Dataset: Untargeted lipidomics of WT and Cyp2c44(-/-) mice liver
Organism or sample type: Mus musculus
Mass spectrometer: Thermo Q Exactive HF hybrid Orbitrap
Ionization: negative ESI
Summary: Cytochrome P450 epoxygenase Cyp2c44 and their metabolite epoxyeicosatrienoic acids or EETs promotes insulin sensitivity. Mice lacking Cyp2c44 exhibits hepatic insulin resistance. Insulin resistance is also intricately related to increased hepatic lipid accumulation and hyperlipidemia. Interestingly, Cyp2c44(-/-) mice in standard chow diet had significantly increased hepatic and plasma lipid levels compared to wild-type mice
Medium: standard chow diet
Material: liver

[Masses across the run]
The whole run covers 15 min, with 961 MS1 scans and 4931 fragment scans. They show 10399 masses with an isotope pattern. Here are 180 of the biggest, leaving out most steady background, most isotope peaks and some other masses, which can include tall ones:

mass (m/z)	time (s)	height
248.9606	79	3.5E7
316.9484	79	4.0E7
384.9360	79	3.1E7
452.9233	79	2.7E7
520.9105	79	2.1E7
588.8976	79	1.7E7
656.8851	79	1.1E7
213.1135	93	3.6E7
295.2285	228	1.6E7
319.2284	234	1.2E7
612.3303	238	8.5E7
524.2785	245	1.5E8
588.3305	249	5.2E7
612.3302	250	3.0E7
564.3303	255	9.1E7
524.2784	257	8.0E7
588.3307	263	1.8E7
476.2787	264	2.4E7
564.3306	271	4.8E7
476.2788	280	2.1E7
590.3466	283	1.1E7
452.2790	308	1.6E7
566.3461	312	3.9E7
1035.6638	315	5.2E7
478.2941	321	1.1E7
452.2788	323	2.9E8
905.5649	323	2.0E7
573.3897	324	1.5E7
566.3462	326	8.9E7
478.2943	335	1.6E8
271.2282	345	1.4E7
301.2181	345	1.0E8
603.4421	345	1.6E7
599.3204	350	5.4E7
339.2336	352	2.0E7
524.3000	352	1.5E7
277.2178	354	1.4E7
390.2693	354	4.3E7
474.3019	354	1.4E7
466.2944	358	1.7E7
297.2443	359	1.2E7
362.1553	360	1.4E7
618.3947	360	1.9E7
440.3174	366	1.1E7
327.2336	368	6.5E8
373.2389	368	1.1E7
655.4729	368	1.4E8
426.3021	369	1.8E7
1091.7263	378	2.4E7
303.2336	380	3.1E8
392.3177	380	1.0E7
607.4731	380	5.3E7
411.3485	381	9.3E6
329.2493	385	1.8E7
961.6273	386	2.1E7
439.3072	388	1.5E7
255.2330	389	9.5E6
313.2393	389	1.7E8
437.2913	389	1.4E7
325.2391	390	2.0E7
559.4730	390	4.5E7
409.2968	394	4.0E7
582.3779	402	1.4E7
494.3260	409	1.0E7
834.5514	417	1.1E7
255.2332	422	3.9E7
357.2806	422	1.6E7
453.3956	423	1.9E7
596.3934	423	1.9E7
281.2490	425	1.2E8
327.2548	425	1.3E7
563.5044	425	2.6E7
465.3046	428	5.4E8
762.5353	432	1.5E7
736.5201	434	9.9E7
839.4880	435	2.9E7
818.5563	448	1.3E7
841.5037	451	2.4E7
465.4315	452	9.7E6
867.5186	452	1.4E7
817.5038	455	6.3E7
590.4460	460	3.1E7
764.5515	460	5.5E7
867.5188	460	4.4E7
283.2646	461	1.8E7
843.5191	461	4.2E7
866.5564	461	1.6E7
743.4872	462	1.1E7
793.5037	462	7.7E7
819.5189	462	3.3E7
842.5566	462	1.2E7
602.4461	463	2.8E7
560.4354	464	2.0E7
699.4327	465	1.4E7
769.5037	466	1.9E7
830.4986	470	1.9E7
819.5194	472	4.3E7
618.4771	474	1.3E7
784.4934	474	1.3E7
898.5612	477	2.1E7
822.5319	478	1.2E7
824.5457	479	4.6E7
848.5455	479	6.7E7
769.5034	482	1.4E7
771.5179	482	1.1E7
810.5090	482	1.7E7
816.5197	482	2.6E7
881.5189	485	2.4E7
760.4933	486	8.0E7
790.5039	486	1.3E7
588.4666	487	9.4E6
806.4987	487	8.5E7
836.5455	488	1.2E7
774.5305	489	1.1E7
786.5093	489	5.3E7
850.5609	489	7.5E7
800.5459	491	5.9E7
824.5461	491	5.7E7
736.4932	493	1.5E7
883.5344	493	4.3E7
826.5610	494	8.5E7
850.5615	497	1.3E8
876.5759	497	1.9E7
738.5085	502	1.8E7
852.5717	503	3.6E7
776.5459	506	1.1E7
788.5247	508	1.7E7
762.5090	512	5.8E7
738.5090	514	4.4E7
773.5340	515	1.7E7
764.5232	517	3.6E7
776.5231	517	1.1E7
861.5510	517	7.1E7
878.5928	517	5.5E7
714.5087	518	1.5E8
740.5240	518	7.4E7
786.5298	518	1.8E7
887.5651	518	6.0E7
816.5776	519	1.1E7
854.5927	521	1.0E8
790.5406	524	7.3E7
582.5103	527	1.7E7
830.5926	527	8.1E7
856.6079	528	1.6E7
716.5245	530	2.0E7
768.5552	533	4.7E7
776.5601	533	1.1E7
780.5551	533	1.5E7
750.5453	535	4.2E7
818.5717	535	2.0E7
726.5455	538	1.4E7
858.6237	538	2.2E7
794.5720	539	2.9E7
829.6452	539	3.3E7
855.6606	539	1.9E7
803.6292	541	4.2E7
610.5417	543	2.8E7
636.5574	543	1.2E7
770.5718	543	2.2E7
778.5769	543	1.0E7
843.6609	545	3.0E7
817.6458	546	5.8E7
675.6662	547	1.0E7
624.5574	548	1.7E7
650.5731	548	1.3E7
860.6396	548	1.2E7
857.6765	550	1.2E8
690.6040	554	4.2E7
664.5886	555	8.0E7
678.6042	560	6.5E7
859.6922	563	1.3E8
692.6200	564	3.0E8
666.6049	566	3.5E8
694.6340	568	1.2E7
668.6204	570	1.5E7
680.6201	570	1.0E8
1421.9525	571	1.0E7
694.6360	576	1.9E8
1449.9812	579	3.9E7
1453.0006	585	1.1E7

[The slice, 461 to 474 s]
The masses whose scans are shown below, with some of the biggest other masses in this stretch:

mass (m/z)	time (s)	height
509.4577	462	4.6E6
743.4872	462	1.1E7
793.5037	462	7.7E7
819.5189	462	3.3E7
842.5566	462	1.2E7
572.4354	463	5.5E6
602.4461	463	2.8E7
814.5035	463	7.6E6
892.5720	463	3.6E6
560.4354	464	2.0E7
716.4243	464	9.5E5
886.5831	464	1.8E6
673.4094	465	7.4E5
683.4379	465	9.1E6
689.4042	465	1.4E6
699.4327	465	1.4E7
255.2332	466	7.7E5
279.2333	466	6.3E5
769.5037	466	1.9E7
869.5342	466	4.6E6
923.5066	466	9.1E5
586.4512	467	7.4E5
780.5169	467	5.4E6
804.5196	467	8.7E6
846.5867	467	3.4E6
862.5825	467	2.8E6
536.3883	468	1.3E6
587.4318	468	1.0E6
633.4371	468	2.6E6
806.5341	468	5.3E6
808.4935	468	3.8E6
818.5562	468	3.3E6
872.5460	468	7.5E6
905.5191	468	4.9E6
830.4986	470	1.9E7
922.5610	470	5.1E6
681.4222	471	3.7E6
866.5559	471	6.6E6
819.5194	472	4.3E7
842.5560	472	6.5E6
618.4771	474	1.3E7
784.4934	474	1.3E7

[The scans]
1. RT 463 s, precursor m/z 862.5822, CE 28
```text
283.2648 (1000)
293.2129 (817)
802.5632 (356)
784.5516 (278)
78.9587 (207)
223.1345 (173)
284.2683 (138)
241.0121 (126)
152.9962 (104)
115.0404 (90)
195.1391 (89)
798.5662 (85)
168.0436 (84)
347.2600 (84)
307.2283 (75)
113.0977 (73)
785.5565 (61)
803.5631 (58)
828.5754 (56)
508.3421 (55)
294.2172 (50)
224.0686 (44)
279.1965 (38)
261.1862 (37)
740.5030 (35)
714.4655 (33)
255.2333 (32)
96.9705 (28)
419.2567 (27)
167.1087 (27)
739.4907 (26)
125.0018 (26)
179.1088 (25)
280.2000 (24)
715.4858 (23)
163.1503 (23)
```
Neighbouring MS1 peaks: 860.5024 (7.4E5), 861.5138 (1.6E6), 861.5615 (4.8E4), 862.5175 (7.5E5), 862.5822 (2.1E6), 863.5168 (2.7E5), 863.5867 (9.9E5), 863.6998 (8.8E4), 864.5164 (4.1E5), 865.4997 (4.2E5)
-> Neutral losses: C2H4O2 to 802.5632. Fragment formulas: 802.5632 C43H81NO10P-, 784.5516 C43H79NO9P-, 293.2129 C18H29O3-, 283.2648 C18H35O2-, 223.1345 C13H19O3-, 78.9587 O3P-. Ion C45H85NO12P-, likely [M+HCOO]- of C44H84NO10P; structure open. Confidence 0.97. Class: Glycerophospholipids.

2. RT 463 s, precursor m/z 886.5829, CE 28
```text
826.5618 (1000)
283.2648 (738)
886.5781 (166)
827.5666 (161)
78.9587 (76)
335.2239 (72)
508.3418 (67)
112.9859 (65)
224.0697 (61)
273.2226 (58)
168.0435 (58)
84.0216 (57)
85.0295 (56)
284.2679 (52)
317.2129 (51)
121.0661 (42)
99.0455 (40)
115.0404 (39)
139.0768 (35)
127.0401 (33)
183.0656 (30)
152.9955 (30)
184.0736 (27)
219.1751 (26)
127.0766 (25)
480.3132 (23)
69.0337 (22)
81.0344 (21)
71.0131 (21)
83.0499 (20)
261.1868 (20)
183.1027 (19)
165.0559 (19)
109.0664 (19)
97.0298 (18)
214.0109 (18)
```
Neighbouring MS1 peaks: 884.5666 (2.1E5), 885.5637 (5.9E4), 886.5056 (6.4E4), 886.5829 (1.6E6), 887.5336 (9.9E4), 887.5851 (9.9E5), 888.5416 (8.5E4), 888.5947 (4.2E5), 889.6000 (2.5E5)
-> Neutral losses: C2H4O2 to 826.5618. Peaks explained: 826.5618 C45H81NO10P-, 283.2648 C18H35O2-, 78.9587 O3P-. Probably PC 38:4;O2, C46H84NO10P, as [M+HCOO]-. Confidence 0.80.

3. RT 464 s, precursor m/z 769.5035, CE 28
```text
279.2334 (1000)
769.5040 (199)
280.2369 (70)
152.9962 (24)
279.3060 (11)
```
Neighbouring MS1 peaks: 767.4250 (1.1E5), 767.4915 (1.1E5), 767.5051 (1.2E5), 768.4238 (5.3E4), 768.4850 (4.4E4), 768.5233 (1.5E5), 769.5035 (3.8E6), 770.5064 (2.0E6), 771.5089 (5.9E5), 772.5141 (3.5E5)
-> Ion C42H74O10P-, likely [M-H]- of C42H75O10P; structure open. Confidence 0.86. Class: Glycerophospholipids.

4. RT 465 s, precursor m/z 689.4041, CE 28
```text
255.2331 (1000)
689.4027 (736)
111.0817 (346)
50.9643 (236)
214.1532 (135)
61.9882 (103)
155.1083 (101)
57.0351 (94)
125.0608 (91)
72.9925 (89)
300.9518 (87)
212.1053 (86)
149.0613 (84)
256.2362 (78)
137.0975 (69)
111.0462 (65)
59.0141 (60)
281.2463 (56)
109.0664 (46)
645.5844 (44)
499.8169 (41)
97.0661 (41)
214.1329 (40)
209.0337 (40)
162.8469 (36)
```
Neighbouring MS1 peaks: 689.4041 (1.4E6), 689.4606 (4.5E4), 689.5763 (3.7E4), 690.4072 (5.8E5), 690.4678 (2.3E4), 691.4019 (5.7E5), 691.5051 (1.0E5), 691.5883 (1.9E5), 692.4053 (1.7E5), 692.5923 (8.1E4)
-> By mass alone: 155.1083 C9H15O2-, 137.0975 C9H13O-, 125.0608 C7H9O2-, 111.0817 C7H11O-, 57.0351 C3H5O-.

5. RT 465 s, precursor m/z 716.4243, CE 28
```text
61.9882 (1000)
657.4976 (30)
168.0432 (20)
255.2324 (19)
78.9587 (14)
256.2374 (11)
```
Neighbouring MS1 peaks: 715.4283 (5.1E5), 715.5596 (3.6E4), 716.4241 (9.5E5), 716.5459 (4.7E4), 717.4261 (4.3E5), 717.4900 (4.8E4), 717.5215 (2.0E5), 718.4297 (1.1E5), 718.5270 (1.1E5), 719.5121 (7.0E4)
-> Tentative formulas, best first: C36H62NO13- 0.76.

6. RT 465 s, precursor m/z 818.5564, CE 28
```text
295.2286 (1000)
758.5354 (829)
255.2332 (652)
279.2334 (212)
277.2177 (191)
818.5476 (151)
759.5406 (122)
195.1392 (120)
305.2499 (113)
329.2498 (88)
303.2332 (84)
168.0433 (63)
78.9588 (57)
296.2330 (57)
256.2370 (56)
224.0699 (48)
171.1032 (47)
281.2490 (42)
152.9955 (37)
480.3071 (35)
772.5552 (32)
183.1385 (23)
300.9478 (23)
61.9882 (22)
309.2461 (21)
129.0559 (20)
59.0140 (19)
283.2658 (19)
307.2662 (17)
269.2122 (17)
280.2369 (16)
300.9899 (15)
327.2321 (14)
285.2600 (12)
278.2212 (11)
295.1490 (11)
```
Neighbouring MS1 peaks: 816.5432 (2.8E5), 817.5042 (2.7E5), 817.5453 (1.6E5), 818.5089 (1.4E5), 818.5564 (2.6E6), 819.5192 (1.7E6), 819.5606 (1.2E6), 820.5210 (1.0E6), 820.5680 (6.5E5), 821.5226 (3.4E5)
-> Neutral losses: C2H4O2 to 758.5354. Assigned ions: 758.5354 C41H77NO9P-, 295.2286 C18H31O3-, 279.2334 C18H31O2-, 277.2177 C18H29O2-, 255.2332 C16H31O2-, 195.1392 C12H19O2-. Tentatively the lipid PC 34:2;O (C42H80NO9P, [M+HCOO]-). Confidence 0.68.

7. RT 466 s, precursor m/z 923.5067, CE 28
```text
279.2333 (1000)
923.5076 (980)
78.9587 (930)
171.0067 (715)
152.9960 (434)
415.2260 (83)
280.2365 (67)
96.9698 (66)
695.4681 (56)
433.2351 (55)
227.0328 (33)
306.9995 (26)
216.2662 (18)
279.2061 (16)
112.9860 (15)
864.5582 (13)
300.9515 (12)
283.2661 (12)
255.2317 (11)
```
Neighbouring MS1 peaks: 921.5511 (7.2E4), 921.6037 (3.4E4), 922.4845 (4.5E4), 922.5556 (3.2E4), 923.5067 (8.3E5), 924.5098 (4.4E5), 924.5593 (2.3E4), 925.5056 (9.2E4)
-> Peaks explained: 279.2333 C18H31O2-, 78.9587 O3P-. Ion C45H81O15P2-, likely [M-H]- of C45H82O15P2; structure open. Confidence 0.87. Class: Glycerophospholipids.
Ranked candidates for C45H82O15P2 [M-H]-:
CCCCCC=CCC=CCCCCCCCC(=O)OCC(COP(=O)(O)OCC(O)COP(=O)(O)OCC(O)CO)OC(=O)CCCCCCCC=CCC=CCCCCC (in silico) (0.20)
CCCCCC=CCC=CCCCCCCCC(=O)OCC(O)COP(=O)(O)OCC(O)COP(=O)(O)OCC(O)COC(=O)CCCCCCCC=CCC=CCCCCC (0.09)
not listed (0.71)

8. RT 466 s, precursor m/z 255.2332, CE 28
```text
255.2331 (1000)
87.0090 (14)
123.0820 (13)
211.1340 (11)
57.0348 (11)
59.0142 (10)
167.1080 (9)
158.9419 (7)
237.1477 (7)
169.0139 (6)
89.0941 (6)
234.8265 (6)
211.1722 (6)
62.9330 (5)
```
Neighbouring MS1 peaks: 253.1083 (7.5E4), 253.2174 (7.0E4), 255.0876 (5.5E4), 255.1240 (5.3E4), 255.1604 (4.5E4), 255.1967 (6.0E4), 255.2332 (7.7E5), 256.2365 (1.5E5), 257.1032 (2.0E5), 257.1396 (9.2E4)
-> Peaks explained: 123.0820 C8H11O-, 57.0348 C3H5O-. Ion formula C16H31O2-; adduct and structure open. May be an in-source fragment.

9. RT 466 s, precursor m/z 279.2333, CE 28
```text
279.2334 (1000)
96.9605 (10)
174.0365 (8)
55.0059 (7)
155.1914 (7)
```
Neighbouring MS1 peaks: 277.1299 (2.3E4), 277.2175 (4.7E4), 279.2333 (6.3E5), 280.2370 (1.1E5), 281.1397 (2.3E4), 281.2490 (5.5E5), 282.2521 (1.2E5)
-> Ion formula probably C18H31O2-. May be an in-source fragment.

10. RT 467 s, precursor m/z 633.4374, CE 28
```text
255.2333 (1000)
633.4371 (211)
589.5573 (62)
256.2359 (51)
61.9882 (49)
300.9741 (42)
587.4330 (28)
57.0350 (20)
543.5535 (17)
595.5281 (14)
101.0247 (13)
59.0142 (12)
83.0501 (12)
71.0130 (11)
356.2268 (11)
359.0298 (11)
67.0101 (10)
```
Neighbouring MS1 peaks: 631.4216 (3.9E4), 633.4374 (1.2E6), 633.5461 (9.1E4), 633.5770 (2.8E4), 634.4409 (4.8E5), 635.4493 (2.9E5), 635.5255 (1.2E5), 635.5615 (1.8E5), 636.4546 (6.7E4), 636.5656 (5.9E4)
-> Ion formula probably C37H61O8-. Confidence 0.83.

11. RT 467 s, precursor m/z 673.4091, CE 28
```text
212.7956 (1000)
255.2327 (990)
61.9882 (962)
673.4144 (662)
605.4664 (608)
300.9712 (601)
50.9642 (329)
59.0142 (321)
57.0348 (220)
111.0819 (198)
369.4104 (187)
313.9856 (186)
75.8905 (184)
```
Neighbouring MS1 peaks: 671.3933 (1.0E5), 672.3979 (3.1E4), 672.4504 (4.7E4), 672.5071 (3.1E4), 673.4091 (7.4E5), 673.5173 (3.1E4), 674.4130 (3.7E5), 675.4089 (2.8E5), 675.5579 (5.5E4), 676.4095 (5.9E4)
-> By mass alone: 111.0819 C7H11O-, 59.0142 C2H3O2-, 57.0348 C3H5O-.

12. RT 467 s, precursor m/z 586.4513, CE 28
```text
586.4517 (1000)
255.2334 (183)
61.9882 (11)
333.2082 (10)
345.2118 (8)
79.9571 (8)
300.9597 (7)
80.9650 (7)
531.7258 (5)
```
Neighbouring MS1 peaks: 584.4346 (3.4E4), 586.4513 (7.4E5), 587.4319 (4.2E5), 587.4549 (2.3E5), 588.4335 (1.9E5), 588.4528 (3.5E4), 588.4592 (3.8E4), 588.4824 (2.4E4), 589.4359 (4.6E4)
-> Tentatively CCCCCCC=CCCCCCCCC(=O)NC(CS(=O)(=O)O)C(O)CCCCCCCCCCCCCC or a related isomer (C33H65NO5S, [M-H]-). Confidence 0.69. Class: Fatty Acyls. A better scan would help confirm this.

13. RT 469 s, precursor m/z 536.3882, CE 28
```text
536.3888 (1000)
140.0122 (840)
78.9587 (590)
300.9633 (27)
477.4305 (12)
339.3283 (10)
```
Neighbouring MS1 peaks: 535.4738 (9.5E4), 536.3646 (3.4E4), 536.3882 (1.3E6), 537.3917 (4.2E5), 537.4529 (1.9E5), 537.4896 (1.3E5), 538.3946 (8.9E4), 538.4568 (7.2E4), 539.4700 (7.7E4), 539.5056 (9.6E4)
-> Tentative formulas, best first: C31H55NO4P- 0.79. The first would be C31H56NO4P as [M-H]-. Assuming C31H55NO4P-: assigned product ions: 140.0122 C2H7NO4P-, 78.9587 O3P-.

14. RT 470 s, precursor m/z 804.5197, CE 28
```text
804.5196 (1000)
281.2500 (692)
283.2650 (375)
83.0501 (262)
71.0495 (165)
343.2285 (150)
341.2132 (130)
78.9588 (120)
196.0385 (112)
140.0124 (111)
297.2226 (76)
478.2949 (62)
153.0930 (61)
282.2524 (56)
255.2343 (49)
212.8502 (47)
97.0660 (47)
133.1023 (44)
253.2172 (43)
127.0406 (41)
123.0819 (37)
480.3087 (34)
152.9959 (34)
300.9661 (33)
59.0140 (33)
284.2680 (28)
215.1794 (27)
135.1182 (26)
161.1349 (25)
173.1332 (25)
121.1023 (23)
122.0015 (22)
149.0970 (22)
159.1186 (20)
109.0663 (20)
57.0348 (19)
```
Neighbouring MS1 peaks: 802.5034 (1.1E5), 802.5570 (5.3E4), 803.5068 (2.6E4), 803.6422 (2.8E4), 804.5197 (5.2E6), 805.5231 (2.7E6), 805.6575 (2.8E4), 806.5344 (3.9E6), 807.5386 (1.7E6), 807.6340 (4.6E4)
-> Fragments: 283.2650 C18H35O2-, 281.2500 C18H33O2-. Probably PE 40:7;O, C45H76NO9P, as [M-H]-. Confidence 0.88.

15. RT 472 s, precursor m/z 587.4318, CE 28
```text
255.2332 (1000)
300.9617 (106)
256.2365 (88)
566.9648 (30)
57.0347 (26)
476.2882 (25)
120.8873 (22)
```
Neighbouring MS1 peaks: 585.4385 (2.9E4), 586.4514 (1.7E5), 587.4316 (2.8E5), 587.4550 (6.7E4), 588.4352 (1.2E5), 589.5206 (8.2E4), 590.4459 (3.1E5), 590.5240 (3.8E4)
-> Ion formula probably C36H59O6-. Confidence 0.74.

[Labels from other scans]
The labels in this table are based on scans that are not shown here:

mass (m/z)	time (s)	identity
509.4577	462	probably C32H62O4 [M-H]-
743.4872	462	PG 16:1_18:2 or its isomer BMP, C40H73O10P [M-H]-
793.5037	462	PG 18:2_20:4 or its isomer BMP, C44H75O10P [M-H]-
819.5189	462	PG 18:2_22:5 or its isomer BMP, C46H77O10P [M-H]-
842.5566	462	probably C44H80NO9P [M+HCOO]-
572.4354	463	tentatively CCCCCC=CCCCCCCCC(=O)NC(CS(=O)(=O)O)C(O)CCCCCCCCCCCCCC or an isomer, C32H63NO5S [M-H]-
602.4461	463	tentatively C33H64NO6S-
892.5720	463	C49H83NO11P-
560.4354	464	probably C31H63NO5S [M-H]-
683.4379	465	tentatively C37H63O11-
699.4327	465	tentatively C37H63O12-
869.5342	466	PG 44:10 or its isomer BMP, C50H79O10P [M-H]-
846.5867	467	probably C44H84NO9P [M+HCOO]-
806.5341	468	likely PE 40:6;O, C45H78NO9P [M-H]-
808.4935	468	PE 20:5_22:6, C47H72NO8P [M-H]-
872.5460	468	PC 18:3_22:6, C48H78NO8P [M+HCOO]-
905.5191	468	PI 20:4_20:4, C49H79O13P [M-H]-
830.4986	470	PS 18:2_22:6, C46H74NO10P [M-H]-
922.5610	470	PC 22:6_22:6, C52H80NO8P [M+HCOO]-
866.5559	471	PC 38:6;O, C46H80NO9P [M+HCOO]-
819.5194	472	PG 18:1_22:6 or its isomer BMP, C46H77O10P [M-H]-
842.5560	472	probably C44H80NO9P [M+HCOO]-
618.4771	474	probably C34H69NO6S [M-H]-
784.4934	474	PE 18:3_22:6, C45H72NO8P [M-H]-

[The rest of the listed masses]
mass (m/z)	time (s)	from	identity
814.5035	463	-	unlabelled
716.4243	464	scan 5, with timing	probably [M+NO3]- of the molecule that gives 699.4327 (tentatively C36H62O10)
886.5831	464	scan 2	likely PC 38:4;O2, C46H84NO10P [M+HCOO]-
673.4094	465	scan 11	unlabelled
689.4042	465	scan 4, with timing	probably [M+Cl]- of the molecule that gives 699.4327 (tentatively C36H62O10)
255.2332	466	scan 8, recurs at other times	probably C16H31O2- (perhaps background, or a peak's tail)
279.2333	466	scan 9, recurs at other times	tentatively C18H31O2- (perhaps background, or a peak's tail)
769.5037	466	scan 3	probably C42H75O10P [M-H]-
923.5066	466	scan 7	probably C45H82O15P2 [M-H]-
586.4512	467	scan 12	tentatively CCCCCCC=CCCCCCCCC(=O)NC(CS(=O)(=O)O)C(O)CCCCCCCCCCCCCC or an isomer, C33H65NO5S [M-H]-
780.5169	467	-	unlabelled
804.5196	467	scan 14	likely PE 40:7;O, C45H76NO9P [M-H]-
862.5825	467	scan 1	probably C44H84NO10P [M+HCOO]-
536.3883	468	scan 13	unlabelled
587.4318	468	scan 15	tentatively C36H59O6-
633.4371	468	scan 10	tentatively C37H61O8-
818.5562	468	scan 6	tentatively PC 34:2;O, C42H80NO9P [M+HCOO]-
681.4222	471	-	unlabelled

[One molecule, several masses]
- At 465 s, 3 masses probably come from one molecule, C36H62O10: 699.4327 [M+HCOO]-, 689.4042 [M+Cl]- and 716.4243 [M+NO3]-.